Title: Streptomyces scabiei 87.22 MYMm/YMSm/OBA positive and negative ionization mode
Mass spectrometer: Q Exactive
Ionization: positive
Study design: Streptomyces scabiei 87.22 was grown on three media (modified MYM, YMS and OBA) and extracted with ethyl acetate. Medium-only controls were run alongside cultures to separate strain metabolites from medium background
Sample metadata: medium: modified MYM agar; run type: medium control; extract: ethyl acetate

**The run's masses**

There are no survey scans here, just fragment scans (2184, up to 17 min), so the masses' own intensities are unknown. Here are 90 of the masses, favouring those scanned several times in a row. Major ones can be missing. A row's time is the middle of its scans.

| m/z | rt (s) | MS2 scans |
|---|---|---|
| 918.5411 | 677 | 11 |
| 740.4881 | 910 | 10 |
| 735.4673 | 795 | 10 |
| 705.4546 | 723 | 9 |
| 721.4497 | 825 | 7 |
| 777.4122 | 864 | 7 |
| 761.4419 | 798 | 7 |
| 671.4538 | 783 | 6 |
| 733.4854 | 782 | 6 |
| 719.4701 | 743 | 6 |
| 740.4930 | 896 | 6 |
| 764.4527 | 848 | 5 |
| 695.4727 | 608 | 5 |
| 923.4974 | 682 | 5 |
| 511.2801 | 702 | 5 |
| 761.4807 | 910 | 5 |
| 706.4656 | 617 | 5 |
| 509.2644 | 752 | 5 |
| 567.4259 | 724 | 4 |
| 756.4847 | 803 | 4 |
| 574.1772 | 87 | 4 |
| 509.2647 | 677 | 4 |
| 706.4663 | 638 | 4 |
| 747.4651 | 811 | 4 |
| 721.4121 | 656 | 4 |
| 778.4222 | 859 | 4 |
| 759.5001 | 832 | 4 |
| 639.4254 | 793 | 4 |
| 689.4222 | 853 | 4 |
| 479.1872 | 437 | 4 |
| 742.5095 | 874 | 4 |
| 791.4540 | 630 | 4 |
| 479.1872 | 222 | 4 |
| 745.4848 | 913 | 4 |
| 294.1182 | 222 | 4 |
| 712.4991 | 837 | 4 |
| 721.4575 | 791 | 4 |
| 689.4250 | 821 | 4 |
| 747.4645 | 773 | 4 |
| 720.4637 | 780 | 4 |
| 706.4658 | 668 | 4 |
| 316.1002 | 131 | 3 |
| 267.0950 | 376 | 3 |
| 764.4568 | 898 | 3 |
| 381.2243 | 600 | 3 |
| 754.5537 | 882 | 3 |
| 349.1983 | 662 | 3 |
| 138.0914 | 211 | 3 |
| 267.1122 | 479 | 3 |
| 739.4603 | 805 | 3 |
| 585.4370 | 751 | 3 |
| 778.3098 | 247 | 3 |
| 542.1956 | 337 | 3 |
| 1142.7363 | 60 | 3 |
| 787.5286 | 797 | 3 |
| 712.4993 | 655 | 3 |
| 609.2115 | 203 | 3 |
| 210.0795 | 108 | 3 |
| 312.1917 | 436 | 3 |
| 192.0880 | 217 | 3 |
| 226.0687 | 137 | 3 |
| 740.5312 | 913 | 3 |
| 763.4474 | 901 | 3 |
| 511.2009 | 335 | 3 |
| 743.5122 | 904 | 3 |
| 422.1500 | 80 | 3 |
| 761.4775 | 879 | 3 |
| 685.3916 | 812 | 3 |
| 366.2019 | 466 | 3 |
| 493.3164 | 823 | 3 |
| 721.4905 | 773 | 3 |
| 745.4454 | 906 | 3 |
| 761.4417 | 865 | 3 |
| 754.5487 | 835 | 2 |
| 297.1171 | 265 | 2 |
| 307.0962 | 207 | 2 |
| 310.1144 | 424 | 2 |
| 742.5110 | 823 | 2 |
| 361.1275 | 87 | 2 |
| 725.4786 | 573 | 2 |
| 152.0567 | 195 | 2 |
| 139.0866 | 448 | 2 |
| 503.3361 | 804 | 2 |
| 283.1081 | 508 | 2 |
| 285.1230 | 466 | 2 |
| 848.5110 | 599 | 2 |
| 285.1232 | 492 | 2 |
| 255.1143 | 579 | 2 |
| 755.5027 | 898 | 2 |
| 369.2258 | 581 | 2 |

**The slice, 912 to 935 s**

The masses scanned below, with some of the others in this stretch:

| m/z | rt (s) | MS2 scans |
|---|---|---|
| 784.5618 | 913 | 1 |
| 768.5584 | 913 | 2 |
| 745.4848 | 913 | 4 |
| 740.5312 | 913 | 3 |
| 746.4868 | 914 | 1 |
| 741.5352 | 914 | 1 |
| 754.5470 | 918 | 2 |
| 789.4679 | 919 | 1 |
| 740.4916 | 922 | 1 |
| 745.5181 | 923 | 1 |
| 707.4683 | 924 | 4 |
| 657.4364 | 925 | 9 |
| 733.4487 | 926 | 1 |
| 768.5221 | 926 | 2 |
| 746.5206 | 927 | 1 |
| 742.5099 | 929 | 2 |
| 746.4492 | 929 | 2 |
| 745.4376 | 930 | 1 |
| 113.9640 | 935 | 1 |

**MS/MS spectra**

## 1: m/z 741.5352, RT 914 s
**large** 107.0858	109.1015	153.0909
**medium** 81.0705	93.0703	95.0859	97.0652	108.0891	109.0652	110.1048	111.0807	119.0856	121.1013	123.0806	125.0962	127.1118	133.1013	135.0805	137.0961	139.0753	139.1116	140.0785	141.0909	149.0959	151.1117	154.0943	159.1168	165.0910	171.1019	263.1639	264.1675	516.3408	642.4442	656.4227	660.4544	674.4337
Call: Likely formula C41H70O10 ([M+NH4]+, ion C41H74NO10+). The selected precursor is its M+1 isotope peak. Confidence 0.72.

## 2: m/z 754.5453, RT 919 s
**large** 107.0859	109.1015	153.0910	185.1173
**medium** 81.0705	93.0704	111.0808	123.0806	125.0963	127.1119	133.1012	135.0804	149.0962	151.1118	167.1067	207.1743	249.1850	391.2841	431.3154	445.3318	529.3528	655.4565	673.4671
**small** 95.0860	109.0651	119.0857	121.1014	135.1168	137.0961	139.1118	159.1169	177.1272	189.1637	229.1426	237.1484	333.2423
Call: Likely formula C42H72O10 ([M+NH4]+, ion C42H76NO10+). Confidence 0.96.
Peaks: 81.0705 C6H9+; 93.0704 C7H9+; 95.0860 C7H11+; 107.0859 C8H11+; 109.0651 C7H9O+; 109.1015 C8H13+; 111.0808 C7H11O+; 119.0857 C9H11+; 121.1014 C9H13+; 123.0806 C8H11O+; 125.0963 C8H13O+; 127.1119 C8H15O+; 133.1012 C10H13+; 135.0804 C9H11O+; 135.1168 C10H15+; 137.0961 C9H13O+; 139.1118 C9H15O+; 149.0962 C10H13O+; 151.1118 C10H15O+; 153.0910 C9H13O2+; 159.1169 C12H15+; 167.1067 C10H15O2+; 177.1272 C12H17O+; 185.1173 C10H17O3+; 189.1637 C14H21+; 207.1743 C14H23O+; 237.1484 C14H21O3+; 249.1850 C16H25O2+; 333.2423 C21H33O3+; 391.2841 C24H39O4+; 431.3154 C27H43O4+; 445.3318 C28H45O4+; 655.4565 C40H63O7+; 673.4671 C40H65O8+

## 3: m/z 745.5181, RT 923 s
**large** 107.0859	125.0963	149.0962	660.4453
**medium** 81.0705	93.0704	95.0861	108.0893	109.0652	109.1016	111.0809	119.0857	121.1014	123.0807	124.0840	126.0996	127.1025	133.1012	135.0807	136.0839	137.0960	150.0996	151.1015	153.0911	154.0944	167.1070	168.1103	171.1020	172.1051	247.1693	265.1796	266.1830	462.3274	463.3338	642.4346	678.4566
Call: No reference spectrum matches. No confident formula. By mass alone: 171.1020 C9H15O3+, 167.1070 C10H15O2+, 149.0962 C10H13O+, 137.0960 C9H13O+, 135.0807 C9H11O+, 133.1012 C10H13+, 125.0963 C8H13O+, 123.0807 C8H11O+, 121.1014 C9H13+, 119.0857 C9H11+, 111.0809 C7H11O+, 109.1016 C8H13+, 109.0652 C7H9O+, 107.0859 C8H11+, 95.0861 C7H11+, 93.0704 C7H9+.

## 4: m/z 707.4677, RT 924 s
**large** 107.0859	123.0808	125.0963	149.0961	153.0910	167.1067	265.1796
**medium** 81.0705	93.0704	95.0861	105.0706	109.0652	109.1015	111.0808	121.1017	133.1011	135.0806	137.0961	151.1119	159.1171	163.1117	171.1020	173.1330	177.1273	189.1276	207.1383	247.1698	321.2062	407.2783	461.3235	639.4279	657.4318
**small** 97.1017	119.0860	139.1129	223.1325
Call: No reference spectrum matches. Tentative formulas, best first: C47H63O5+ 0.41. By mass alone: 173.1330 C13H17+, 171.1020 C9H15O3+, 163.1117 C11H15O+, 159.1171 C12H15+, 151.1119 C10H15O+, 149.0961 C10H13O+, 137.0961 C9H13O+, 135.0806 C9H11O+, 133.1011 C10H13+, 125.0963 C8H13O+, 123.0808 C8H11O+, 121.1017 C9H13+, 119.0860 C9H11+, 111.0808 C7H11O+, 109.1015 C8H13+, 109.0652 C7H9O+, 107.0859 C8H11+, 97.1017 C7H13+, 95.0861 C7H11+, 93.0704 C7H9+, 81.0705 C6H9+.

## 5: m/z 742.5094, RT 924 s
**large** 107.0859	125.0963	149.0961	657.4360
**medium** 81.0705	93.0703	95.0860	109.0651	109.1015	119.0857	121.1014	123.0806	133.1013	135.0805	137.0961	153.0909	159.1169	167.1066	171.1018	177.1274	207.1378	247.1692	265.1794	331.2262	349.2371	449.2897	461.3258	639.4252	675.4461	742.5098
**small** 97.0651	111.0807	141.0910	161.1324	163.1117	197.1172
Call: Tentatively Nigericin, COC1CC(CC2CCC(C)C(C(C)C(=O)O)O2)OC2(OC(C)(C3CCC(C)(C4OC(C5OC(O)(CO)C(C)CC5C)CC4C)O3)CC2C)C1C (C40H68O11, [M+NH4]+). Confidence 0.53.
Chance of each structure for C40H68O11 [M+NH4]+: Nigericin, COC1CC(CC2CCC(C)C(C(C)C(=O)O)O2)OC2(OC(C)(C3CCC(C)(C4OC(C5OC(O)(CO)C(C)CC5C)CC4C)O3)CC2C)C1C, p=0.53; Abierixin, COC1CC(CC(O)CCC(C)C=C(C)C(=O)O)OC2(OC(C)(C3CCC(C)(C4OC(C5OC(O)(CO)C(C)CC5C)CC4C)O3)CC2C)C1C, p=0.12; CC1CC(C)C(O)(CO)OC1C1CC(C)C(C2(C)CCC(C3(C)CC(C)C4(OC(CC5CCC(C)C(C(C)C(=O)O)O5)CC(CO)C4C)O3)O2)O1, p=0.04; other, p=0.31
Peaks: 81.0705 C6H9+; 93.0703 C7H9+; 95.0860 C7H11+; 97.0651 C6H9O+; 107.0859 C8H11+; 109.0651 C7H9O+; 109.1015 C8H13+; 111.0807 C7H11O+; 119.0857 C9H11+; 121.1014 C9H13+; 123.0806 C8H11O+; 125.0963 C8H13O+; 133.1013 C10H13+; 135.0805 C9H11O+; 137.0961 C9H13O+; 141.0910 C8H13O2+; 149.0961 C10H13O+; 153.0909 C9H13O2+; 159.1169 C12H15+; 161.1324 C12H17+; 163.1117 C11H15O+; 167.1066 C10H15O2+; 171.1018 C9H15O3+; 177.1274 C12H17O+; 197.1172 C11H17O3+; 207.1378 C13H19O2+; 247.1692 C16H23O2+; 265.1794 C16H25O3+; 349.2371 C21H33O4+; 449.2897 C26H41O6+; 461.3258 C28H45O5+; 639.4252 C39H59O7+; 657.4360 C39H61O8+; 675.4461 C39H63O9+; 742.5098 C40H72NO11+ (precursor)

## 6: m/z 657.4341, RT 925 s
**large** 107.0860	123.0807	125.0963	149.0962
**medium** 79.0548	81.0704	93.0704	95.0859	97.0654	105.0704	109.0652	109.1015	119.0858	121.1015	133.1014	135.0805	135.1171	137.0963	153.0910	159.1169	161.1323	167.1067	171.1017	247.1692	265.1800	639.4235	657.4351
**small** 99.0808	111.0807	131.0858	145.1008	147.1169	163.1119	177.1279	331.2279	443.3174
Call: [M+H]+ of C39H60O8; a weak lead is C=CC=CCCC1OC2CCC3(C)OC4C(O)CC5(C)OC(CCC=C(C)C(C)=CC=O)C(C)CC5OC4CC3OC2CCC1(C)O or something close to it. Confidence 0.50.
Chance of each structure for C39H60O8 [M+H]+: C=CC=CCCC1OC2CCC3(C)OC4C(O)CC5(C)OC(CCC=C(C)C(C)=CC=O)C(C)CC5OC4CC3OC2CCC1(C)O, p=0.15; C=CC=CCCC1CC(C)(O)CC2OC3CC4OC5CC(C)C(CCC=C(C)C(C)=CC=O)OC5(C)CC(O)C4OC3(C)CCC2O1, p=0.10; other, p=0.75
Peaks: 79.0548 C6H7+; 81.0704 C6H9+; 93.0704 C7H9+; 95.0859 C7H11+; 97.0654 C6H9O+; 99.0808 C6H11O+; 105.0704 C8H9+; 107.0860 C8H11+; 109.0652 C7H9O+; 109.1015 C8H13+; 111.0807 C7H11O+; 119.0858 C9H11+; 121.1015 C9H13+; 123.0807 C8H11O+; 125.0963 C8H13O+; 131.0858 C10H11+; 133.1014 C10H13+; 135.0805 C9H11O+; 135.1171 C10H15+; 137.0963 C9H13O+; 145.1008 C11H13+; 147.1169 C11H15+; 149.0962 C10H13O+; 153.0910 C9H13O2+; 159.1169 C12H15+; 161.1323 C12H17+; 163.1119 C11H15O+; 167.1067 C10H15O2+; 171.1017 C9H15O3+; 177.1279 C12H17O+; 247.1692 C16H23O2+; 265.1800 C16H25O3+; 331.2279 C21H31O3+; 443.3174 C28H43O4+; 657.4351 C39H61O8+ (precursor)

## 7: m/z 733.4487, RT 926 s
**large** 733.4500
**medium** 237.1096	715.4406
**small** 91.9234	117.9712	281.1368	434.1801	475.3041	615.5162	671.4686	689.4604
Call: Likely formula C39H66O11 ([M+Na]+, ion C39H66NaO11+). Confidence 0.96.
Chance of each structure for C39H66O11 [M+Na]+: O-Demethylabierixin, CC(=CC(C)C(=O)O)CCC(O)CC1CC(O)C(C)C2(O1)OC(C)(C1CCC(C)(C3OC(C4OC(O)(CO)C(C)CC4C)CC3C)O1)CC2C, p=0.19; CC1CC(C)C(O)(CO)OC1C1CC(C)C(C2(C)CCC(C3(C)CC(C)C4(OC(CC5CCC(C)C(C(C)C(=O)O)O5)CC(O)C4C)O3)O2)O1 (in silico), p=0.14; other, p=0.67
Peaks: 237.1096 C11H18NaO4+; 281.1368 C13H22NaO5+; 434.1801 C19H30O11+•; 475.3041 C26H44NaO6+; 689.4604 C38H66NaO9+ loss of CO2; 715.4406 C39H64NaO10+ loss of H2O; 733.4500 C39H66NaO11+ (precursor)

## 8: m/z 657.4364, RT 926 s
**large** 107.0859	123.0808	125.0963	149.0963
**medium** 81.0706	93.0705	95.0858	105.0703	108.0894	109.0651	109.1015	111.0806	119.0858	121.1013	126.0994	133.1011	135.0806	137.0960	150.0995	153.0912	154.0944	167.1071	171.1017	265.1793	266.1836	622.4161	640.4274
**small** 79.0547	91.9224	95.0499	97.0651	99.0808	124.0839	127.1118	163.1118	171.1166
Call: [M+H]+ of C39H60O8; a weak lead is C=CC=CCCC1OC2CCC3(C)OC4C(O)CC5(C)OC(CCC=C(C)C(C)=CC=O)C(C)CC5OC4CC3OC2CCC1(C)O or something close to it. Confidence 0.51.
Chance of each structure for C39H60O8 [M+H]+: C=CC=CCCC1OC2CCC3(C)OC4C(O)CC5(C)OC(CCC=C(C)C(C)=CC=O)C(C)CC5OC4CC3OC2CCC1(C)O, p=0.15; C=CC=CCCC1CC(C)(O)CC2OC3CC4OC5CC(C)C(CCC=C(C)C(C)=CC=O)OC5(C)CC(O)C4OC3(C)CCC2O1, p=0.10; other, p=0.75
Peaks: 79.0547 C6H7+; 81.0706 C6H9+; 93.0705 C7H9+; 95.0499 C6H7O+; 95.0858 C7H11+; 97.0651 C6H9O+; 99.0808 C6H11O+; 105.0703 C8H9+; 107.0859 C8H11+; 109.0651 C7H9O+; 109.1015 C8H13+; 111.0806 C7H11O+; 119.0858 C9H11+; 121.1013 C9H13+; 123.0808 C8H11O+; 125.0963 C8H13O+; 127.1118 C8H15O+; 133.1011 C10H13+; 135.0806 C9H11O+; 137.0960 C9H13O+; 149.0963 C10H13O+; 153.0912 C9H13O2+; 163.1118 C11H15O+; 167.1071 C10H15O2+; 171.1017 C9H15O3+; 171.1166 C13H15+; 265.1793 C16H25O3+

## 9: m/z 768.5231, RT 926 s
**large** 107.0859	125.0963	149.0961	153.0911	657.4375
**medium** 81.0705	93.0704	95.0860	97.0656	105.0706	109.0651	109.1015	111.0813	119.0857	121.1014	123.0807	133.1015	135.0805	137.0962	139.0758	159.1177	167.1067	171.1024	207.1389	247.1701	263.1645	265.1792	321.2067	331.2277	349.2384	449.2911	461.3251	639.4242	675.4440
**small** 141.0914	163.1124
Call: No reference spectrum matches. No confident formula. By mass alone: 163.1124 C11H15O+, 149.0961 C10H13O+, 141.0914 C8H13O2+, 139.0758 C8H11O2+, 137.0962 C9H13O+, 135.0805 C9H11O+, 133.1015 C10H13+, 125.0963 C8H13O+, 123.0807 C8H11O+, 121.1014 C9H13+, 119.0857 C9H11+, 109.1015 C8H13+, 109.0651 C7H9O+, 107.0859 C8H11+, 95.0860 C7H11+, 93.0704 C7H9+, 81.0705 C6H9+.

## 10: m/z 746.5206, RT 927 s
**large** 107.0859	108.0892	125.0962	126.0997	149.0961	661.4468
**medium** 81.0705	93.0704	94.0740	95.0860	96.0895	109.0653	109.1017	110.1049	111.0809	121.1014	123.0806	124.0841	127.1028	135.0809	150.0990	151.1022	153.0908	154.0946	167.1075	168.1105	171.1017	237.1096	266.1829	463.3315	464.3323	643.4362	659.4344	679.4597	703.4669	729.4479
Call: Best ion formula, uncertain: C43H72NO9+. Confidence 0.51.
Peaks: 81.0705 C6H9+; 93.0704 C7H9+; 95.0860 C7H11+; 107.0859 C8H11+; 109.0653 C7H9O+; 109.1017 C8H13+; 111.0809 C7H11O+; 121.1014 C9H13+; 123.0806 C8H11O+; 125.0962 C8H13O+; 135.0809 C9H11O+; 149.0961 C10H13O+; 153.0908 C9H13O2+; 167.1075 C10H15O2+; 171.1017 C9H15O3+; 463.3315 C27H45NO5+•; 643.4362 C42H59O5+; 661.4468 C42H61O6+; 679.4597 C42H63O7+; 703.4669 C40H65NO9+•

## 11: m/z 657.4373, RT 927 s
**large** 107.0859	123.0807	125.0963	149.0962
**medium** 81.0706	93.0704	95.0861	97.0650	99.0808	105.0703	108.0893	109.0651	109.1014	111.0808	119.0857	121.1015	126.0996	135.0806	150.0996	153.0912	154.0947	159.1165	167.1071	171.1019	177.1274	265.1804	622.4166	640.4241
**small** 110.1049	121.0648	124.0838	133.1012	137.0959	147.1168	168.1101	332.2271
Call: [M+H]+ of C39H60O8; a weak lead is C=CC=CCCC1OC2CCC3(C)OC4C(O)CC5(C)OC(CCC=C(C)C(C)=CC=O)C(C)CC5OC4CC3OC2CCC1(C)O or something close to it. Confidence 0.51.
Chance of each structure for C39H60O8 [M+H]+: C=CC=CCCC1OC2CCC3(C)OC4C(O)CC5(C)OC(CCC=C(C)C(C)=CC=O)C(C)CC5OC4CC3OC2CCC1(C)O, p=0.15; C=CC=CCCC1CC(C)(O)CC2OC3CC4OC5CC(C)C(CCC=C(C)C(C)=CC=O)OC5(C)CC(O)C4OC3(C)CCC2O1, p=0.10; other, p=0.75
Peaks: 81.0706 C6H9+; 93.0704 C7H9+; 95.0861 C7H11+; 97.0650 C6H9O+; 99.0808 C6H11O+; 105.0703 C8H9+; 107.0859 C8H11+; 109.0651 C7H9O+; 109.1014 C8H13+; 111.0808 C7H11O+; 119.0857 C9H11+; 121.0648 C8H9O+; 121.1015 C9H13+; 123.0807 C8H11O+; 125.0963 C8H13O+; 133.1012 C10H13+; 135.0806 C9H11O+; 137.0959 C9H13O+; 147.1168 C11H15+; 149.0962 C10H13O+; 153.0912 C9H13O2+; 159.1165 C12H15+; 167.1071 C10H15O2+; 171.1019 C9H15O3+; 177.1274 C12H17O+; 265.1804 C16H25O3+

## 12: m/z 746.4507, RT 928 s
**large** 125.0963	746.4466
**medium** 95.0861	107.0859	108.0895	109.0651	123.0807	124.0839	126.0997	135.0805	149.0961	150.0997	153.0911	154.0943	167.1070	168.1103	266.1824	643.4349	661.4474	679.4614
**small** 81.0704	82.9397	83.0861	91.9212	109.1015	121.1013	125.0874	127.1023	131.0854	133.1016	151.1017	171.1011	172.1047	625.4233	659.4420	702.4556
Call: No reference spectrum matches. No confident formula. By mass alone: 167.1070 C10H15O2+, 149.0961 C10H13O+, 135.0805 C9H11O+, 133.1016 C10H13+, 131.0854 C10H11+, 125.0963 C8H13O+, 123.0807 C8H11O+, 121.1013 C9H13+, 109.1015 C8H13+, 109.0651 C7H9O+, 107.0859 C8H11+, 95.0861 C7H11+, 83.0861 C6H11+, 81.0704 C6H9+.

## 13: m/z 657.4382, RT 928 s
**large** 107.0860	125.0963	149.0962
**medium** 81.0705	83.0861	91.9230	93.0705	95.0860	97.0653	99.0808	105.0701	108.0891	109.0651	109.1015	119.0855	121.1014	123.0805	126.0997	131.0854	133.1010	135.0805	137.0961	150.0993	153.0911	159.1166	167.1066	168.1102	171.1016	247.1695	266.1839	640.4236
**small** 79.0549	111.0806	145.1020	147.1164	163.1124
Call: [M+H]+ of C39H60O8; a weak lead is C=CC=CCCC1OC2CCC3(C)OC4C(O)CC5(C)OC(CCC=C(C)C(C)=CC=O)C(C)CC5OC4CC3OC2CCC1(C)O or something close to it. Confidence 0.51.
Chance of each structure for C39H60O8 [M+H]+: C=CC=CCCC1OC2CCC3(C)OC4C(O)CC5(C)OC(CCC=C(C)C(C)=CC=O)C(C)CC5OC4CC3OC2CCC1(C)O, p=0.15; C=CC=CCCC1CC(C)(O)CC2OC3CC4OC5CC(C)C(CCC=C(C)C(C)=CC=O)OC5(C)CC(O)C4OC3(C)CCC2O1, p=0.10; other, p=0.75
Peaks: 79.0549 C6H7+; 81.0705 C6H9+; 83.0861 C6H11+; 93.0705 C7H9+; 95.0860 C7H11+; 97.0653 C6H9O+; 99.0808 C6H11O+; 105.0701 C8H9+; 107.0860 C8H11+; 109.0651 C7H9O+; 109.1015 C8H13+; 111.0806 C7H11O+; 119.0855 C9H11+; 121.1014 C9H13+; 123.0805 C8H11O+; 125.0963 C8H13O+; 131.0854 C10H11+; 133.1010 C10H13+; 135.0805 C9H11O+; 137.0961 C9H13O+; 145.1020 C11H13+; 147.1164 C11H15+; 149.0962 C10H13O+; 153.0911 C9H13O2+; 159.1166 C12H15+; 163.1124 C11H15O+; 167.1066 C10H15O2+; 171.1016 C9H15O3+; 247.1695 C16H23O2+

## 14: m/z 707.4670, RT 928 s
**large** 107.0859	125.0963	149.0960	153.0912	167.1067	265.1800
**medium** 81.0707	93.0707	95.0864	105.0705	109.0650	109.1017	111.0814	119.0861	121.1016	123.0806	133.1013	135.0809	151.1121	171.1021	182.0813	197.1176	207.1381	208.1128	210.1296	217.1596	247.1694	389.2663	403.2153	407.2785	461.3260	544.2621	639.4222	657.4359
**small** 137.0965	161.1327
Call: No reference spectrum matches. No confident formula. By mass alone: 171.1021 C9H15O3+, 161.1327 C12H17+, 153.0912 C9H13O2+, 151.1121 C10H15O+, 149.0960 C10H13O+, 137.0965 C9H13O+, 135.0809 C9H11O+, 133.1013 C10H13+, 125.0963 C8H13O+, 123.0806 C8H11O+, 121.1016 C9H13+, 119.0861 C9H11+, 109.1017 C8H13+, 109.0650 C7H9O+, 107.0859 C8H11+, 105.0705 C8H9+.

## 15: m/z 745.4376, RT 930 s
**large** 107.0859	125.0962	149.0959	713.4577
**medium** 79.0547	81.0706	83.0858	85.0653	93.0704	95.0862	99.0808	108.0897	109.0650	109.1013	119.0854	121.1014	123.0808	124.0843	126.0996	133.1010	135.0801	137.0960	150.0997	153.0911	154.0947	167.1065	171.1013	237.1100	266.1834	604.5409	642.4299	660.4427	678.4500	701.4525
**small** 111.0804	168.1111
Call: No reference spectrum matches. No confident formula. By mass alone: 149.0959 C10H13O+, 137.0960 C9H13O+, 133.1010 C10H13+, 125.0962 C8H13O+, 123.0808 C8H11O+, 121.1014 C9H13+, 119.0854 C9H11+, 111.0804 C7H11O+, 109.1013 C8H13+, 109.0650 C7H9O+, 107.0859 C8H11+, 99.0808 C6H11O+, 95.0862 C7H11+, 93.0704 C7H9+, 85.0653 C5H9O+, 83.0858 C6H11+, 79.0547 C6H7+.

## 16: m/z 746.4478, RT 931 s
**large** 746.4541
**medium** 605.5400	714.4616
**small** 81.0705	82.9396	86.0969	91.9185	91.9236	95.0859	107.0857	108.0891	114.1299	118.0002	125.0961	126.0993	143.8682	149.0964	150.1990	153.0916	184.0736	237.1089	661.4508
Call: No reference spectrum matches. No confident formula. By mass alone: 153.0916 C9H13O2+, 149.0964 C10H13O+, 125.0961 C8H13O+, 107.0857 C8H11+, 95.0859 C7H11+, 86.0969 C5H12N+.

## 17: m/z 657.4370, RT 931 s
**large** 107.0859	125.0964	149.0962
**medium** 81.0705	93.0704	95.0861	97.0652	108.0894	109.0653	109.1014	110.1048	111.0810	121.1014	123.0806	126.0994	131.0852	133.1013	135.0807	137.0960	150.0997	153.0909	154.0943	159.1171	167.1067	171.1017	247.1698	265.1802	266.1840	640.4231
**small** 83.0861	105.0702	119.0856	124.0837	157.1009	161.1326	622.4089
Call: [M+H]+ of C39H60O8; a weak lead is C=CC=CCCC1OC2CCC3(C)OC4C(O)CC5(C)OC(CCC=C(C)C(C)=CC=O)C(C)CC5OC4CC3OC2CCC1(C)O or something close to it. Confidence 0.51.
Chance of each structure for C39H60O8 [M+H]+: C=CC=CCCC1OC2CCC3(C)OC4C(O)CC5(C)OC(CCC=C(C)C(C)=CC=O)C(C)CC5OC4CC3OC2CCC1(C)O, p=0.15; C=CC=CCCC1CC(C)(O)CC2OC3CC4OC5CC(C)C(CCC=C(C)C(C)=CC=O)OC5(C)CC(O)C4OC3(C)CCC2O1, p=0.10; other, p=0.75
Peaks: 81.0705 C6H9+; 83.0861 C6H11+; 93.0704 C7H9+; 95.0861 C7H11+; 97.0652 C6H9O+; 105.0702 C8H9+; 107.0859 C8H11+; 109.0653 C7H9O+; 109.1014 C8H13+; 111.0810 C7H11O+; 119.0856 C9H11+; 121.1014 C9H13+; 123.0806 C8H11O+; 125.0964 C8H13O+; 131.0852 C10H11+; 133.1013 C10H13+; 135.0807 C9H11O+; 137.0960 C9H13O+; 149.0962 C10H13O+; 153.0909 C9H13O2+; 157.1009 C12H13+; 159.1171 C12H15+; 161.1326 C12H17+; 167.1067 C10H15O2+; 171.1017 C9H15O3+; 247.1698 C16H23O2+; 265.1802 C16H25O3+

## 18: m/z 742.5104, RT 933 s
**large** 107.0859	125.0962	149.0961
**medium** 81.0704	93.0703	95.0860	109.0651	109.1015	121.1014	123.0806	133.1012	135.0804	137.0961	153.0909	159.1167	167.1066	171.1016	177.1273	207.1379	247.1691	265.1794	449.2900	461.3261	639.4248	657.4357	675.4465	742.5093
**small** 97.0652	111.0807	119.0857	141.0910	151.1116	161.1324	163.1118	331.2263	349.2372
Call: Tentatively Nigericin, COC1CC(CC2CCC(C)C(C(C)C(=O)O)O2)OC2(OC(C)(C3CCC(C)(C4OC(C5OC(O)(CO)C(C)CC5C)CC4C)O3)CC2C)C1C (C40H68O11, [M+NH4]+). Confidence 0.53.
Chance of each structure for C40H68O11 [M+NH4]+: Nigericin, COC1CC(CC2CCC(C)C(C(C)C(=O)O)O2)OC2(OC(C)(C3CCC(C)(C4OC(C5OC(O)(CO)C(C)CC5C)CC4C)O3)CC2C)C1C, p=0.53; Abierixin, COC1CC(CC(O)CCC(C)C=C(C)C(=O)O)OC2(OC(C)(C3CCC(C)(C4OC(C5OC(O)(CO)C(C)CC5C)CC4C)O3)CC2C)C1C, p=0.12; CC1CC(C)C(O)(CO)OC1C1CC(C)C(C2(C)CCC(C3(C)CC(C)C4(OC(CC5CCC(C)C(C(C)C(=O)O)O5)CC(CO)C4C)O3)O2)O1, p=0.04; other, p=0.31
Peaks: 81.0704 C6H9+; 93.0703 C7H9+; 95.0860 C7H11+; 97.0652 C6H9O+; 107.0859 C8H11+; 109.0651 C7H9O+; 109.1015 C8H13+; 111.0807 C7H11O+; 119.0857 C9H11+; 121.1014 C9H13+; 123.0806 C8H11O+; 125.0962 C8H13O+; 133.1012 C10H13+; 135.0804 C9H11O+; 137.0961 C9H13O+; 141.0910 C8H13O2+; 149.0961 C10H13O+; 151.1116 C10H15O+; 153.0909 C9H13O2+; 159.1167 C12H15+; 161.1324 C12H17+; 163.1118 C11H15O+; 167.1066 C10H15O2+; 171.1016 C9H15O3+; 177.1273 C12H17O+; 207.1379 C13H19O2+; 247.1691 C16H23O2+; 265.1794 C16H25O3+; 331.2263 C21H31O3+; 349.2372 C21H33O4+; 449.2900 C26H41O6+; 461.3261 C28H45O5+; 639.4248 C39H59O7+; 657.4357 C39H61O8+; 675.4465 C39H63O9+; 742.5093 C40H72NO11+ (precursor)

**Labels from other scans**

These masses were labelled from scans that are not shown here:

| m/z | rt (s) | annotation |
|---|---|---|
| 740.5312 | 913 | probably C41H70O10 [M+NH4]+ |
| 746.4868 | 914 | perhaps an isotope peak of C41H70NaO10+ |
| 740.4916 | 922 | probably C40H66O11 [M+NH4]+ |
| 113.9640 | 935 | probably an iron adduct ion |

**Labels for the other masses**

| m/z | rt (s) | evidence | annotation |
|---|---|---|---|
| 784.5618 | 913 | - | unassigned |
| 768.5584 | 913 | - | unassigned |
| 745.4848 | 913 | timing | probably [M+Na]+ of the molecule that gives 740.5312 (C41H70O10) |
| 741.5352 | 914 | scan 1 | perhaps an isotope peak of C41H74NO10+ |
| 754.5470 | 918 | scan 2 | probably C42H72O10 [M+NH4]+ |
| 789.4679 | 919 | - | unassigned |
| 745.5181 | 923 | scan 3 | unassigned |
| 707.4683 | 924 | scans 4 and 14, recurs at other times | unassigned (perhaps background, or a peak's tail) |
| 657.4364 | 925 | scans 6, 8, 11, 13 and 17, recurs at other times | tentatively C=CC=CCCC1OC2CCC3(C)OC4C(O)CC5(C)OC(CCC=C(C)C(C)=CC=O)C(C)CC5OC4CC3OC2CCC1(C)O or an isomer, C39H60O8 [M+H]+ (perhaps background, or a peak's tail) |
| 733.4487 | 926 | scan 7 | probably C39H66O11 [M+Na]+ |
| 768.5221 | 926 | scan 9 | unassigned |
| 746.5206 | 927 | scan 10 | tentatively C43H72NO9+ |
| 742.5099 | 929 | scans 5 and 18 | tentatively Nigericin, C40H68O11 [M+NH4]+ |
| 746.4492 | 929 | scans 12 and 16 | unassigned |
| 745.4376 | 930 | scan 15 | unassigned |

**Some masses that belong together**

- At 913 s, 2 masses probably come from one molecule, C41H70O10: 740.5312 [M+NH4]+ and 745.4848 [M+Na]+.